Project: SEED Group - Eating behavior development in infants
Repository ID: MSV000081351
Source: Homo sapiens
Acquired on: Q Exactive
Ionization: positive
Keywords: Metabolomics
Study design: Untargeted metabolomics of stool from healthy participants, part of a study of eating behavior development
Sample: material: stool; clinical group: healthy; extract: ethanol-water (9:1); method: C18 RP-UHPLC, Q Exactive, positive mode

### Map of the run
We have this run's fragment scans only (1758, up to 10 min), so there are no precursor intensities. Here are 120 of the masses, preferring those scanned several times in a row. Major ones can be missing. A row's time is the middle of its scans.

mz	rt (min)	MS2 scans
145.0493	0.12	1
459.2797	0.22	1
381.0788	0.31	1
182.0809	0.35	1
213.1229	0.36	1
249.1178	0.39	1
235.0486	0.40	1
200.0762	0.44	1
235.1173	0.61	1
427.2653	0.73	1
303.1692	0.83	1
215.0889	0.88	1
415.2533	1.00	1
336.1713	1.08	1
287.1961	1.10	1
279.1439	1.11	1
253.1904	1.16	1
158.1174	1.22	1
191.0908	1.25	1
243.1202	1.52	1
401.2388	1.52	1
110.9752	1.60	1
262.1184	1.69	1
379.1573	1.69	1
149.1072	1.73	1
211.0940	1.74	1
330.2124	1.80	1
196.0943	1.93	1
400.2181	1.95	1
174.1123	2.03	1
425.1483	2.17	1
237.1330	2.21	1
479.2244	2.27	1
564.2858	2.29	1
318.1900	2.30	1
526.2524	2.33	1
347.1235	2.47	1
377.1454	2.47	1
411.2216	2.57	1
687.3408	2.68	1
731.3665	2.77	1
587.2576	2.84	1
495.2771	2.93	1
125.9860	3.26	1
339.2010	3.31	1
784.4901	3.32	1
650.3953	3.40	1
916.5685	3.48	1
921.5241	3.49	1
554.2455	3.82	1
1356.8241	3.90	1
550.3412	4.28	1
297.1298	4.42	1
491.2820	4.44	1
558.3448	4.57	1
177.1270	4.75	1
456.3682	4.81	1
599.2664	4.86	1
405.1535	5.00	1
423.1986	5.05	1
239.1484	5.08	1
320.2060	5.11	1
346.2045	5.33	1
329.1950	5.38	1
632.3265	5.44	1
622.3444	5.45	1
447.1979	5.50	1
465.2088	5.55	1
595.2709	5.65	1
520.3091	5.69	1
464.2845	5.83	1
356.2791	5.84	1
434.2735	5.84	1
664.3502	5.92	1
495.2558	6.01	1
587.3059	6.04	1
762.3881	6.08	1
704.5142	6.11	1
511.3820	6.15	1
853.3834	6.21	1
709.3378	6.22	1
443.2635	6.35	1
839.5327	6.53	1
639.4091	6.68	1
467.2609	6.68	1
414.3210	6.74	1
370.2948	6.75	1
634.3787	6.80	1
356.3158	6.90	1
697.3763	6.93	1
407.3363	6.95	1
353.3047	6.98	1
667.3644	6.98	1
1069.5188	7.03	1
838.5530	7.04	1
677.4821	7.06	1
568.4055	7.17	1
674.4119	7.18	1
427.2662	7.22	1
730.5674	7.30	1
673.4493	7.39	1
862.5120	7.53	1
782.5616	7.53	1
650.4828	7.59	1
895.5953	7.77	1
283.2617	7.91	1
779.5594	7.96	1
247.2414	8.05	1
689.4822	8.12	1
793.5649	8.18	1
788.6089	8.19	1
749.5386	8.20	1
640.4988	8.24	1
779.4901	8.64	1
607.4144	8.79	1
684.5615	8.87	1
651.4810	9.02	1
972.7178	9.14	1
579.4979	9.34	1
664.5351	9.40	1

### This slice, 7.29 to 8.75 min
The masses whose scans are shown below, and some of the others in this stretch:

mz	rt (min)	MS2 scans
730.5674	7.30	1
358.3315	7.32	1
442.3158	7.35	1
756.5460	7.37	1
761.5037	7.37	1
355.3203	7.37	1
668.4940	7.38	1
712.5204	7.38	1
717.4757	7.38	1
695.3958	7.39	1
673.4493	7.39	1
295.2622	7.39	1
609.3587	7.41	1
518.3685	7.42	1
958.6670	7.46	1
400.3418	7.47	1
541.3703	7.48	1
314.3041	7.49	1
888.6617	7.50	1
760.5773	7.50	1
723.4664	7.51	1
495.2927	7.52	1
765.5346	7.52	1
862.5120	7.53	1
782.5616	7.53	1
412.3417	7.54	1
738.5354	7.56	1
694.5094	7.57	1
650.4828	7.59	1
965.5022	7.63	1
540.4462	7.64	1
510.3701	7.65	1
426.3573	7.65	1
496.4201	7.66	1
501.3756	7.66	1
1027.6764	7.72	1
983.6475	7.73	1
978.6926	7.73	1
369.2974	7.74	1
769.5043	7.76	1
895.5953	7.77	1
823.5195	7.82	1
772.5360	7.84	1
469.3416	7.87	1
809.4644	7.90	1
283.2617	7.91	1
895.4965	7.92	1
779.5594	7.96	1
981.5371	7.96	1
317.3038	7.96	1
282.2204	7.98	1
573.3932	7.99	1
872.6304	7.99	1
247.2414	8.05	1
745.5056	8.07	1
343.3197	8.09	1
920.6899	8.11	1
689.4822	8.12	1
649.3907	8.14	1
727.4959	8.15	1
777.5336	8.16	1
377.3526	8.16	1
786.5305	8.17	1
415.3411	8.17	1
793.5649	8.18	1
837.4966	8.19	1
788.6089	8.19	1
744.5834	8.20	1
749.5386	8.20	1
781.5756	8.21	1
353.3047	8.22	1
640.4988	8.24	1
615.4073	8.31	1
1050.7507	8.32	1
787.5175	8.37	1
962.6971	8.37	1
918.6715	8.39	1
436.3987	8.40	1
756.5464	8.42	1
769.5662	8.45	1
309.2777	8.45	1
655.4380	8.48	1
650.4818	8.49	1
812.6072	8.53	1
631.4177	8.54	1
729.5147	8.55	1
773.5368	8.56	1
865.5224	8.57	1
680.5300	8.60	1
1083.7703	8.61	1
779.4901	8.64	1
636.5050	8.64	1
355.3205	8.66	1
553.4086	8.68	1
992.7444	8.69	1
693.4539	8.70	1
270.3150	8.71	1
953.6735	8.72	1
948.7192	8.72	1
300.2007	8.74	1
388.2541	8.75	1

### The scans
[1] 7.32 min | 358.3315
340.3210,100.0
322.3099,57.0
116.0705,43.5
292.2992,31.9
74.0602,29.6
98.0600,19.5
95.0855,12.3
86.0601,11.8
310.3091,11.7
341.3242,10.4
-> Fragments: 340.3210 C21H42NO2+, 322.3099 C21H40NO+. Likely formula C21H43NO3 ([M+H]+, ion C21H44NO3+). Estimated probability 0.96.

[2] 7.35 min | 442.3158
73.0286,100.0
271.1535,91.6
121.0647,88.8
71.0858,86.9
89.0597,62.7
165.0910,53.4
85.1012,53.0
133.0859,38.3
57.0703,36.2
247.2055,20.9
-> Ion formula C24H44NO6+; adduct and structure open. Estimated probability 0.90.

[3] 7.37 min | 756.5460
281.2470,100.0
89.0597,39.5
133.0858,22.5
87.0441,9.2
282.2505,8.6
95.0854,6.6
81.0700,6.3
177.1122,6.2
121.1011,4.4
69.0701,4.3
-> Peaks explained: 281.2470 C18H33O2+, 89.0597 C4H9O2+. Likely formula C38H74O13 ([M+NH4]+, ion C38H78NO13+). Estimated probability 0.93.
Possible structures for C38H74O13 [M+NH4]+ (probability):
  CCCCCCC=CCCCCCCCC(=O)OCCOCCOCCOCCOCCOCCOCCOCCOCCOCCOCCO (in silico): 10%
  CCCCCCC(O)CC=CCCCCCCCC(=O)OCCOCCOCCOCCOCCOCCOCCOCCOCCOCCO (in silico): 3%
  none of these: 87%

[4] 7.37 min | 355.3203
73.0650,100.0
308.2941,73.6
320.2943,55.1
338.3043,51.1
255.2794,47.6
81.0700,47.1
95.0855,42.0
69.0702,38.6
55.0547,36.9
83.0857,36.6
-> Fragments with one fitting formula: 95.0855 C7H11+, 81.0700 C6H9+, 73.0650 C4H9O+, 69.0702 C5H9+, 55.0547 C4H7+.

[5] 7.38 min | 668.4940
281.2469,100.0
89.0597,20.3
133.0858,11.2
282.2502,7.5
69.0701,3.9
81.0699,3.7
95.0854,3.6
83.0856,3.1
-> Fragment formulas: 281.2469 C18H33O2+, 89.0597 C4H9O2+. Likely formula C34H66O11 ([M+NH4]+, ion C34H70NO11+). Estimated probability 0.94.

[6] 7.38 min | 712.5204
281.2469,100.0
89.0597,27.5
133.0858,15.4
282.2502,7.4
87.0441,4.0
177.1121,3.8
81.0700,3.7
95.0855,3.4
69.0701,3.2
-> Assigned ions: 281.2469 C18H33O2+, 89.0597 C4H9O2+. Likely formula C36H70O12 ([M+NH4]+, ion C36H74NO12+). Estimated probability 0.96.
Possible structures for C36H70O12 [M+NH4]+ (probability):
  CCCCCCC(O)CC=CCCCCCCCC(=O)OCCOCCOCCOCCOCCOCCOCCOCCOCCO (in silico): 7%
  CCCCCCC=CCCCCCCCC(=O)OCCOCCOCCOCCOCCOCCOCCOCCOCCOCCO (in silico): 3%
  none of these: 90%

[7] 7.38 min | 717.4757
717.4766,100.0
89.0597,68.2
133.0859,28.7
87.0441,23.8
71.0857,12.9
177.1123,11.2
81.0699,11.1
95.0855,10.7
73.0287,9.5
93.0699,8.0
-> Elutes with scan 6, and the two masses fit one molecule, C36H70O12, as [M+NH4]+ there and [M+Na]+ here. So this ion is probably C36H70NaO12+.

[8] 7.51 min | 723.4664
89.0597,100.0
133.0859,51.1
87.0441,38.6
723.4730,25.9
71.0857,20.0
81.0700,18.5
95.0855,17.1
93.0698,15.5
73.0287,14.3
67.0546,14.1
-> Tentative formulas, best first: C40H67O11+, score 0.71. If right, neutral C40H66O11, [M+H]+. If C40H67O11+: peaks explained: 87.0441 C4H7O2+, 81.0700 C6H9+, 71.0857 C5H11+.

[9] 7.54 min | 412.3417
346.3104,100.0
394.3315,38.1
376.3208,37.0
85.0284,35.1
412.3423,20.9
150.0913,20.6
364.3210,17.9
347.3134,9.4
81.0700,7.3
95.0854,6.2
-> Fragments: 394.3315 C24H44NO3+, 376.3208 C24H42NO2+, 346.3104 C23H40NO+, 85.0284 C4H5O2+. Ion formula C24H46NO4+; adduct and structure open. Estimated probability 0.99.

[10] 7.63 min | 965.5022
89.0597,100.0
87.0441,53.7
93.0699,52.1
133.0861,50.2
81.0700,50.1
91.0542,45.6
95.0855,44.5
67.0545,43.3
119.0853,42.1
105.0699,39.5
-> Fragments with one fitting formula: 93.0699 C7H9+, 91.0542 C7H7+, 89.0597 C4H9O2+, 87.0441 C4H7O2+, 81.0700 C6H9+. Often a marker: 91.0542 (benzyl or tropylium), 89.0597 (polyethylene glycol unit); isomers are possible.

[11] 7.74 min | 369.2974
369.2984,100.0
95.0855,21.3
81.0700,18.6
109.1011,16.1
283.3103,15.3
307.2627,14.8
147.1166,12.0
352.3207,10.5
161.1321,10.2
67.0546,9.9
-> Likely formula C22H40O4 ([M+H]+, ion C22H41O4+). Estimated probability 0.91. Class: Fatty Acyls.

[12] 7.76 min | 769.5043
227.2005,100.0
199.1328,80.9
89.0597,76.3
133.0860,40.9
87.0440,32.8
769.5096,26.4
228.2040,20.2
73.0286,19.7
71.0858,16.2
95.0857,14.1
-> Fragments with one fitting formula: 95.0857 C7H11+, 89.0597 C4H9O2+, 87.0440 C4H7O2+, 73.0286 C3H5O2+, 71.0858 C5H11+. Often a marker: 89.0597 (polyethylene glycol unit); isomers are possible.

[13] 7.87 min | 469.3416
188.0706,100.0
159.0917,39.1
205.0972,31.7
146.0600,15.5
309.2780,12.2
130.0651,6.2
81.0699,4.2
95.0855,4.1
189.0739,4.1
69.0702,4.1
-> Fragments: 188.0706 C11H10NO2+, 159.0917 C10H11N2+. Likely formula C29H44N2O3 ([M+H]+, ion C29H45N2O3+). Estimated probability 0.97. Class: Carboxylic acids and derivatives.

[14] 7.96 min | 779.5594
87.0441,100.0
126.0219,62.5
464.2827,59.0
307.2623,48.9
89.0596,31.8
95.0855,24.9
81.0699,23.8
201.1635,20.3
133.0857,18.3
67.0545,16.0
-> Fragments with one fitting formula: 95.0855 C7H11+, 89.0596 C4H9O2+, 87.0441 C4H7O2+, 81.0699 C6H9+, 67.0545 C5H7+. Often a marker: 89.0596 (polyethylene glycol unit); isomers are possible.

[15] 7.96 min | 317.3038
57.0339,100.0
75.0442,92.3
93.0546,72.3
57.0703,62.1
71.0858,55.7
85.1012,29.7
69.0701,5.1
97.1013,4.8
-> Peaks explained: 93.0546 C3H9O3+, 75.0442 C3H7O2+, 57.0339 C3H5O+. Level 3: C19H40O3 | [M+H]+ | MG O-16:0 or isomer.

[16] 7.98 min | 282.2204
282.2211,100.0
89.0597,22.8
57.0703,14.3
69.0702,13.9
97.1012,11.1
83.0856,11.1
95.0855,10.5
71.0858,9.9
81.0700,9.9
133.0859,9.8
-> Ion formula C20H28N+; adduct and structure open. A better scan would help confirm this. Estimated probability 0.95.
Possible structures for C20H27N [M+H]+ (probability):
  DBDPA, CC(C)(C)c1ccc(Nc2ccc(C(C)(C)C)cc2)cc1: 8%
  N-phenyl-4-(2,4,4-trimethylpentan-2-yl)aniline, CC(C)(C)CC(C)(C)c1ccc(Nc2ccccc2)cc1: 4%
  none of these: 88%

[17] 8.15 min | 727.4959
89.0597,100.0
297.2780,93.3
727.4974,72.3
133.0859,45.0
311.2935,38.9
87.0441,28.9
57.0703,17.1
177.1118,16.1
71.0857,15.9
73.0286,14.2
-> Fragments with one fitting formula: 89.0597 C4H9O2+, 87.0441 C4H7O2+, 73.0286 C3H5O2+, 71.0857 C5H11+, 57.0703 C4H9+. Often a marker: 89.0597 (polyethylene glycol unit); isomers are possible. Tentative formulas, best first: C40H71O11+, score 0.22.

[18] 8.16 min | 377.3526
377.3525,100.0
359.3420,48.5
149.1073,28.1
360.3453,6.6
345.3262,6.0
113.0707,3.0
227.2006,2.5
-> Assigned product ions: 359.3420 C24H43N2+, 345.3262 C23H41N2+, 149.1073 C9H13N2+, 113.0707 C5H9N2O+. Likely formula C24H44N2O ([M+H]+, ion C24H45N2O+). Estimated probability 0.81.

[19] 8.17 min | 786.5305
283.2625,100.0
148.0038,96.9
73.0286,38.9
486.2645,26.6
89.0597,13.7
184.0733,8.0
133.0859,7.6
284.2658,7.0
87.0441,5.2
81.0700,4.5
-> Best ion formula, uncertain: C44H77NNaO7S+. Another ion of the same compound would help confirm this. Estimated probability 0.73.

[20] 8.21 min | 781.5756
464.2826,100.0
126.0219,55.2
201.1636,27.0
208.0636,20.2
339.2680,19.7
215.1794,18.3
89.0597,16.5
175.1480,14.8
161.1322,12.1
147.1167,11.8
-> Fragment formulas: 464.2826 C26H42NO4S+, 339.2680 C24H35O+, 215.1794 C16H23+, 208.0636 C7H14NO4S+, 201.1636 C15H21+, 126.0219 C2H8NO3S+. Likely formula C44H77NO7S ([M+NH4]+, ion C44H81N2O7S+). Estimated probability 0.70.
Possible structures for C44H77NO7S [M+NH4]+ (probability):
  CCCCCCCCC=CCCCCCCCC(=O)OC1CCC2(C)C(CCC3C2CC(O)C2(C)C(C(C)CCC(=O)NCCS(=O)(=O)O)CCC32)C1: 45%
  CCCCCCCCC=CCCCCCCCC(=O)OC1CCC2(C)C(C1)CC(O)C1C2CCC2(C)C(C(C)CCC(=O)NCCS(=O)(=O)O)CCC12 (in silico): 6%
  none of these: 49%

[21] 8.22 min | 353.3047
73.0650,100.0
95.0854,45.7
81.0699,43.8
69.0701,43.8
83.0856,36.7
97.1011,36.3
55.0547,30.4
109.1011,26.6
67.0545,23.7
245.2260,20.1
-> Peaks explained: 95.0854 C7H11+, 81.0699 C6H9+, 73.0650 C4H9O+, 69.0701 C5H9+. Ion formula C22H41O3+; adduct and structure open. Estimated probability 1.00. Class: Fatty Acyls.

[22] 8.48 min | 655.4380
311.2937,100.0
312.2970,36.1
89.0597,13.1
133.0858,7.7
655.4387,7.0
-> Ion formula C34H64NaO10+; adduct and structure open. Another ion of the same compound would help confirm this. Estimated probability 0.91.

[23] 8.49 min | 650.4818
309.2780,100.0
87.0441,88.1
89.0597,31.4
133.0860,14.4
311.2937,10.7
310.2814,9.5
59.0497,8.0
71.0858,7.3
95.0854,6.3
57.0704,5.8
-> Best ion formula, uncertain: C34H68NO10+. Another ion of the same compound would help confirm this. Estimated probability 0.82.

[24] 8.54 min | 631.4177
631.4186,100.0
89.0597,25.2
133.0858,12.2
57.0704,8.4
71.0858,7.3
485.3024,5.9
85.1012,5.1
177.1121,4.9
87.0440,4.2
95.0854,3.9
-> Fragments with one fitting formula: 89.0597 C4H9O2+, 87.0440 C4H7O2+, 85.1012 C6H13+, 71.0858 C5H11+, 57.0704 C4H9+. Often a marker: 89.0597 (polyethylene glycol unit); isomers are possible. Tentative formulas, best first: C37H59O8+, score 0.18.

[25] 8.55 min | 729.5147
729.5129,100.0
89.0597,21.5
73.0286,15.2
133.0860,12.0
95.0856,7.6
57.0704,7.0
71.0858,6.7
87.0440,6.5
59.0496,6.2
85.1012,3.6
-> Tentative formulas, best first: C40H73O11+, score 0.54. If right, neutral C40H72O11, [M+H]+. If C40H73O11+: assigned product ions: 95.0856 C7H11+, 87.0440 C4H7O2+, 73.0286 C3H5O2+, 71.0858 C5H11+, 59.0496 C3H7O+, 57.0704 C4H9+.

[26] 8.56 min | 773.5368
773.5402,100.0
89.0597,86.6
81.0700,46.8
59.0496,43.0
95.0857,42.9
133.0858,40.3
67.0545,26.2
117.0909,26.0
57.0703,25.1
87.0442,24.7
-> Fragments with one fitting formula: 95.0857 C7H11+, 89.0597 C4H9O2+, 81.0700 C6H9+, 67.0545 C5H7+, 59.0496 C3H7O+. Often a marker: 89.0597 (polyethylene glycol unit); isomers are possible.

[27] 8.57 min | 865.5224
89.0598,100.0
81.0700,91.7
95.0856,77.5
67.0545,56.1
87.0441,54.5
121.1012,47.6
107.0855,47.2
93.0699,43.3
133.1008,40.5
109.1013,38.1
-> Fragments with one fitting formula: 95.0856 C7H11+, 89.0598 C4H9O2+, 87.0441 C4H7O2+, 81.0700 C6H9+, 67.0545 C5H7+. Often a marker: 89.0598 (polyethylene glycol unit); isomers are possible.

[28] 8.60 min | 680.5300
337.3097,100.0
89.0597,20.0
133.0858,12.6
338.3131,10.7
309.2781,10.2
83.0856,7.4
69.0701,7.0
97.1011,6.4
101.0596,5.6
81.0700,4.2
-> Assigned ions: 337.3097 C22H41O2+, 309.2781 C20H37O2+, 83.0856 C6H11+. Likely formula C36H70O10 ([M+NH4]+, ion C36H74NO10+). Estimated probability 0.86.
Possible structures for C36H70O10 [M+NH4]+ (probability):
  CCCCCCCCC=CCCCCCCCCCC(=O)OCCOCCOCCOCCOCCOCCOCCOCCO (in silico): 15%
  CC(=CC(=O)OCCOCCOCCOCCOCCOCCOCCOCCO)CCCC(C)CCCC(C)CCCC(C)C (in silico): 3%
  none of these: 82%

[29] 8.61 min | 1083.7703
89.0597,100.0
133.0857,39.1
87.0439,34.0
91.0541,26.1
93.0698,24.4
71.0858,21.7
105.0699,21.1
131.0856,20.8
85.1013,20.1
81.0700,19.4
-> Fragments with one fitting formula: 93.0698 C7H9+, 91.0541 C7H7+, 89.0597 C4H9O2+, 87.0439 C4H7O2+, 71.0858 C5H11+. Often a marker: 91.0541 (benzyl or tropylium), 89.0597 (polyethylene glycol unit); isomers are possible.

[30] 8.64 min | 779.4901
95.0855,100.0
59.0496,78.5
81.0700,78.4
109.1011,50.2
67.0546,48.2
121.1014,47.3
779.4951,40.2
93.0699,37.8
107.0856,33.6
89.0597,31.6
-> Fragments with one fitting formula: 109.1011 C8H13+, 95.0855 C7H11+, 81.0700 C6H9+, 67.0546 C5H7+, 59.0496 C3H7O+.

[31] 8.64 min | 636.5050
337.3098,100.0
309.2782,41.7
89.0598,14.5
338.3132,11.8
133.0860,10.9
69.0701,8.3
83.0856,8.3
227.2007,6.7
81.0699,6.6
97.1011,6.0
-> Fragments with one fitting formula: 97.1011 C7H13+, 89.0598 C4H9O2+, 83.0856 C6H11+, 81.0699 C6H9+, 69.0701 C5H9+. Tentative formulas, best first: C34H70NO9+, score 0.48.

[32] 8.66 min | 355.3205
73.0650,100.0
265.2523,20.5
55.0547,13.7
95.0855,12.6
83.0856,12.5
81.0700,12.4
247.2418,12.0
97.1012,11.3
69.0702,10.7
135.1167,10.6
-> Peaks explained: 265.2523 C18H33O+, 73.0650 C4H9O+, 55.0547 C4H7+. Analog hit: MG 18:1 | [M+H-H2O]+ | delta +16.0313 | +CH4. 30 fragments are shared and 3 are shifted. Ion formula C22H43O3+. Treat the relationship as a lead only.

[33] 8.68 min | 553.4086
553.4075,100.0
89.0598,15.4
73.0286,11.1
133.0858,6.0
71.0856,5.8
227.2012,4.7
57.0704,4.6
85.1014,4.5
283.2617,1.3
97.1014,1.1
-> Best ion formula, uncertain: C30H58NaO7+. Another ion of the same compound would help confirm this. Estimated probability 0.64.

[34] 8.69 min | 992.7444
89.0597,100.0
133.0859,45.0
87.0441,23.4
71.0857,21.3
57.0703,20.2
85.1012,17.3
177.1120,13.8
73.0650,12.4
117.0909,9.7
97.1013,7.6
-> Assigned ions: 89.0597 C4H9O2+, 87.0441 C4H7O2+. [M+NH4]+ of C50H102O17; a weak lead is CCCCCCCCCCCCCCCCCCOCCOCCOCCOCCOCCOCCOCCOCCOCCOCCOCCOCCOCCOCCOCCOCCO or something close to it. Estimated probability 0.60.

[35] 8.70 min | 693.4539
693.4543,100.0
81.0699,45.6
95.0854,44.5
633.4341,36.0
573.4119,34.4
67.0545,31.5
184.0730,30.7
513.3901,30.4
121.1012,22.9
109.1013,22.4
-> Losses from the precursor: C2H4O2 to 633.4341, C6H12O6 to 513.3901. Fragments with one fitting formula: 121.1012 C9H13+, 109.1013 C8H13+, 95.0854 C7H11+, 81.0699 C6H9+, 67.0545 C5H7+. Tentative formulas, best first: C37H66NaO10+, score 0.10.

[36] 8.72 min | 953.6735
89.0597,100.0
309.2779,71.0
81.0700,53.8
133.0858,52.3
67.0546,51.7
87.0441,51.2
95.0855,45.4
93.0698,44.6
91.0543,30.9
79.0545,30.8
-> Likely formula C48H98O16 ([M+Na]+, ion C48H98NaO16+). Another ion of the same compound would help confirm this. Estimated probability 0.76.

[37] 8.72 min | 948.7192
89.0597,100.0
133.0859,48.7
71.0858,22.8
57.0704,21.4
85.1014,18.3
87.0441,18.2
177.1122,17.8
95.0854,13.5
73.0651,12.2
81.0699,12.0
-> Elutes with scan 36, and the two masses fit one molecule, C48H98O16, as [M+Na]+ there and [M+NH4]+ here. So this ion is probably C48H102NO16+.
Possible structures for C48H98O16 [M+NH4]+ (probability):
  CCCCCCCCCCCCCCCCCCOCCOCCOCCOCCOCCOCCOCCOCCOCCOCCOCCOCCOCCOCCOCCO: 35%
  none of these: 65%

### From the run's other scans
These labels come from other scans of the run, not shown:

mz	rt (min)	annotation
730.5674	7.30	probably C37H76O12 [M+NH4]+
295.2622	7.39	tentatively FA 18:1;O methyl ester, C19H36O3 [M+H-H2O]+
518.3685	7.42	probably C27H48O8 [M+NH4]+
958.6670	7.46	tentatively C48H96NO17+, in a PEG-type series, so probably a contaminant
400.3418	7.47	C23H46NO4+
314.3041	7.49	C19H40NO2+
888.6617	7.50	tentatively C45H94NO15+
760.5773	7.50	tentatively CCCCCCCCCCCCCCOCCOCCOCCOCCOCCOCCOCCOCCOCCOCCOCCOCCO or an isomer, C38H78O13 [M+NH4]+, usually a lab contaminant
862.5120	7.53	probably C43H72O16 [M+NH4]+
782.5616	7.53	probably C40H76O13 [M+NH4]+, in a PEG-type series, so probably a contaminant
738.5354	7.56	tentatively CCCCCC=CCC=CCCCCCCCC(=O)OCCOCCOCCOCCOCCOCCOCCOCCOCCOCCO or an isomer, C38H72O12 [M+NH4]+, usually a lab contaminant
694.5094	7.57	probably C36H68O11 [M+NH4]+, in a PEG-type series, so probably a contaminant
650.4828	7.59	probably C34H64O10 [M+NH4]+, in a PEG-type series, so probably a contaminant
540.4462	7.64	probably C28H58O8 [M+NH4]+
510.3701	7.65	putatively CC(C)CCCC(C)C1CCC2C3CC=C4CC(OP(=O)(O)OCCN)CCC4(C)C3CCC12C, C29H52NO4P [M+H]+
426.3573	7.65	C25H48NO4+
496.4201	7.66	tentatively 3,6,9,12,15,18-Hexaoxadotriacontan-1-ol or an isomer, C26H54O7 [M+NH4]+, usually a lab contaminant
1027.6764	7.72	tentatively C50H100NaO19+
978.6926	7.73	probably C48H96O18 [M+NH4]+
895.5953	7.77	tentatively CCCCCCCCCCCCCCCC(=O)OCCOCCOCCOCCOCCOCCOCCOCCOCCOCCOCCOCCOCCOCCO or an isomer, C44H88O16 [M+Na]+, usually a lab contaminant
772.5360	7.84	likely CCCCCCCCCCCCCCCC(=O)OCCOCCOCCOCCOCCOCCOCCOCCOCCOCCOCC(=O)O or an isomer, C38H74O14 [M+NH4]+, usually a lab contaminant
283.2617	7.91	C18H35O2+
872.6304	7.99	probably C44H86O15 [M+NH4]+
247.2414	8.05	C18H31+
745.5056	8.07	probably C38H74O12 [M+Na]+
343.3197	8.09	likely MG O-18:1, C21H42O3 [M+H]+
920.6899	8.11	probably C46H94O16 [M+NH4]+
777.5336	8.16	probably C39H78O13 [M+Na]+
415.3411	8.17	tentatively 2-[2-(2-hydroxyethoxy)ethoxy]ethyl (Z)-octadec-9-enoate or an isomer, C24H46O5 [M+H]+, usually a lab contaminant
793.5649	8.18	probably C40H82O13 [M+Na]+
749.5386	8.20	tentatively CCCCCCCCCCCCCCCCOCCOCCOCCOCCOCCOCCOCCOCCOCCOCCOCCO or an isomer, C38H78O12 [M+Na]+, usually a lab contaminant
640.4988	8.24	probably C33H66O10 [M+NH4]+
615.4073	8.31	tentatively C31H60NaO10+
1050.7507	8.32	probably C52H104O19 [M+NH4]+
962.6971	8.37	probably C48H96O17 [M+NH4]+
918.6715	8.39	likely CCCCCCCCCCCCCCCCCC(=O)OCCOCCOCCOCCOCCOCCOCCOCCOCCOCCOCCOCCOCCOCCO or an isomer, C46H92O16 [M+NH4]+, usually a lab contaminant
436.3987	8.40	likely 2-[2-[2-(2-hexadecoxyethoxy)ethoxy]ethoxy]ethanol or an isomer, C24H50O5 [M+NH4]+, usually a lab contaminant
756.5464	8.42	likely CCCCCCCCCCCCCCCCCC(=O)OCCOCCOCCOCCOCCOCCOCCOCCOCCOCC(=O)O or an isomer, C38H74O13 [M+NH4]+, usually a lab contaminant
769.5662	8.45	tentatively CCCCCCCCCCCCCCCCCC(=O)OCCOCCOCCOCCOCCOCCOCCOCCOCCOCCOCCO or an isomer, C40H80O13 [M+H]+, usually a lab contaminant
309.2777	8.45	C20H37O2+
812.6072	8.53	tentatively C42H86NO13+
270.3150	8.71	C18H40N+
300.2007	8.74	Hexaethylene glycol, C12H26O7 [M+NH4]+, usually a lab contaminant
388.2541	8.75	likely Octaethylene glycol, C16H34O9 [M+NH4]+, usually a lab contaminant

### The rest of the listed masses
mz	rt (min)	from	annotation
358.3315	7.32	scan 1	probably C21H43NO3 [M+H]+
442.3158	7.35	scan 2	C24H44NO6+
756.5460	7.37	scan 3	probably C38H74O13 [M+NH4]+
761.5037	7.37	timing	probably [M+Na]+ of the molecule that gives 756.5460 (C38H74O13)
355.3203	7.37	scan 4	unknown
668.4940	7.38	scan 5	probably C34H66O11 [M+NH4]+
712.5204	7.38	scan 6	probably C36H70O12 [M+NH4]+
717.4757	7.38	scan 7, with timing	probably [M+Na]+ of the molecule that gives 712.5204 (C36H70O12)
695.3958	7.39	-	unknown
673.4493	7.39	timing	probably [M+Na]+ of the molecule that gives 668.4940 (C34H66O11)
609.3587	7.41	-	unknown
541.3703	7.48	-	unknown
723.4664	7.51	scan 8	unknown
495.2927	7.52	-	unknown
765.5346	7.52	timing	probably [M+Na]+ of the molecule that gives 760.5773 (C38H78O13), usually a lab contaminant
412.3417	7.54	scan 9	C24H46NO4+
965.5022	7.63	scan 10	unknown
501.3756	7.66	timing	probably [M+Na]+ of the molecule that gives 496.4201 (tentatively 3,6,9,12,15,18-Hexaoxadotriacontan-1-ol or an isomer), usually a lab contaminant
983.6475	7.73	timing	probably [M+Na]+ of the molecule that gives 978.6926 (C48H96O18)
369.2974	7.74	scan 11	probably C22H40O4 [M+H]+
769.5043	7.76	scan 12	unknown
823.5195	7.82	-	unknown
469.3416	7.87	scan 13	probably C29H44N2O3 [M+H]+
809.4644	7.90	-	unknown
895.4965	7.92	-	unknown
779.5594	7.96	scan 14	unknown
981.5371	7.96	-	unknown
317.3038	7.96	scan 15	tentatively MG O-16:0 or an isomer, C19H40O3 [M+H]+
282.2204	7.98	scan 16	probably C20H28N+
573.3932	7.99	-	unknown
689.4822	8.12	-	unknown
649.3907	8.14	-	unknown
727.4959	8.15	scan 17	unknown
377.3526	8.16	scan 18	probably C24H44N2O [M+H]+
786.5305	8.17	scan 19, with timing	probably [M+Na]+ of the molecule that gives 781.5756 (C44H77NO7S)
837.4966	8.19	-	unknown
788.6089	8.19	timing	probably [M+NH4]+ of the molecule that gives 793.5649 (C40H82O13)
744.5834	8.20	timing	probably [M+NH4]+ of the molecule that gives 749.5386 (C38H78O12), usually a lab contaminant
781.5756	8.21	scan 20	probably C44H77NO7S [M+NH4]+
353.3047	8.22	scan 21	C22H41O3+
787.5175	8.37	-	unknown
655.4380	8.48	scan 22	probably C34H64NaO10+
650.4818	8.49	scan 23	tentatively C34H68NO10+
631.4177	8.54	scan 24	unknown
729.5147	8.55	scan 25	unknown
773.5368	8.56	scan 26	unknown
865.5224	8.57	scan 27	unknown
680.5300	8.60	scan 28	probably C36H70O10 [M+NH4]+
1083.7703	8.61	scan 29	unknown
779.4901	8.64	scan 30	unknown
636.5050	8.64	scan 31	unknown
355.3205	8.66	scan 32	C22H43O3+
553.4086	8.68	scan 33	tentatively C30H58NaO7+
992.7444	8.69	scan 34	tentatively CCCCCCCCCCCCCCCCCCOCCOCCOCCOCCOCCOCCOCCOCCOCCOCCOCCOCCOCCOCCOCCOCCO or an isomer, C50H102O17 [M+NH4]+, usually a lab contaminant
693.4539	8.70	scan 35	unknown
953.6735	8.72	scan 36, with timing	probably [M+Na]+ of the molecule that gives 948.7192 (C48H98O16)
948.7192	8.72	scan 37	probably C48H98O16 [M+NH4]+

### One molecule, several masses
- At 7.37 min, 2 masses probably come from one molecule, C38H74O13: 756.5460 [M+NH4]+ and 761.5037 [M+Na]+.
- At 7.38 min, 2 masses probably come from one molecule, C34H66O11: 668.4940 [M+NH4]+ and 673.4493 [M+Na]+.
- At 7.38 min, 2 masses probably come from one molecule, C36H70O12: 712.5204 [M+NH4]+ and 717.4757 [M+Na]+.
- At 7.50 min, 2 masses probably come from one molecule, tentatively CCCCCCCCCCCCCCOCCOCCOCCOCCOCCOCCOCCOCCOCCOCCOCCOCCO or an isomer (C38H78O13), usually a lab contaminant: 760.5773 [M+NH4]+ and 765.5346 [M+Na]+.
- At 7.66 min, 2 masses probably come from one molecule, tentatively 3,6,9,12,15,18-Hexaoxadotriacontan-1-ol or an isomer (C26H54O7), usually a lab contaminant: 496.4201 [M+NH4]+ and 501.3756 [M+Na]+.
- At 7.73 min, 2 masses probably come from one molecule, C48H96O18: 978.6926 [M+NH4]+ and 983.6475 [M+Na]+.
- At 8.18 min, 2 masses probably come from one molecule, C40H82O13: 793.5649 [M+Na]+ and 788.6089 [M+NH4]+.
- At 8.20 min, 2 masses probably come from one molecule, tentatively CCCCCCCCCCCCCCCCOCCOCCOCCOCCOCCOCCOCCOCCOCCOCCOCCO or an isomer (C38H78O12), usually a lab contaminant: 749.5386 [M+Na]+ and 744.5834 [M+NH4]+.
- At 8.21 min, 2 masses probably come from one molecule, C44H77NO7S: 781.5756 [M+NH4]+ and 786.5305 [M+Na]+.
- At 8.72 min, 2 masses probably come from one molecule, C48H98O16: 948.7192 [M+NH4]+ and 953.6735 [M+Na]+.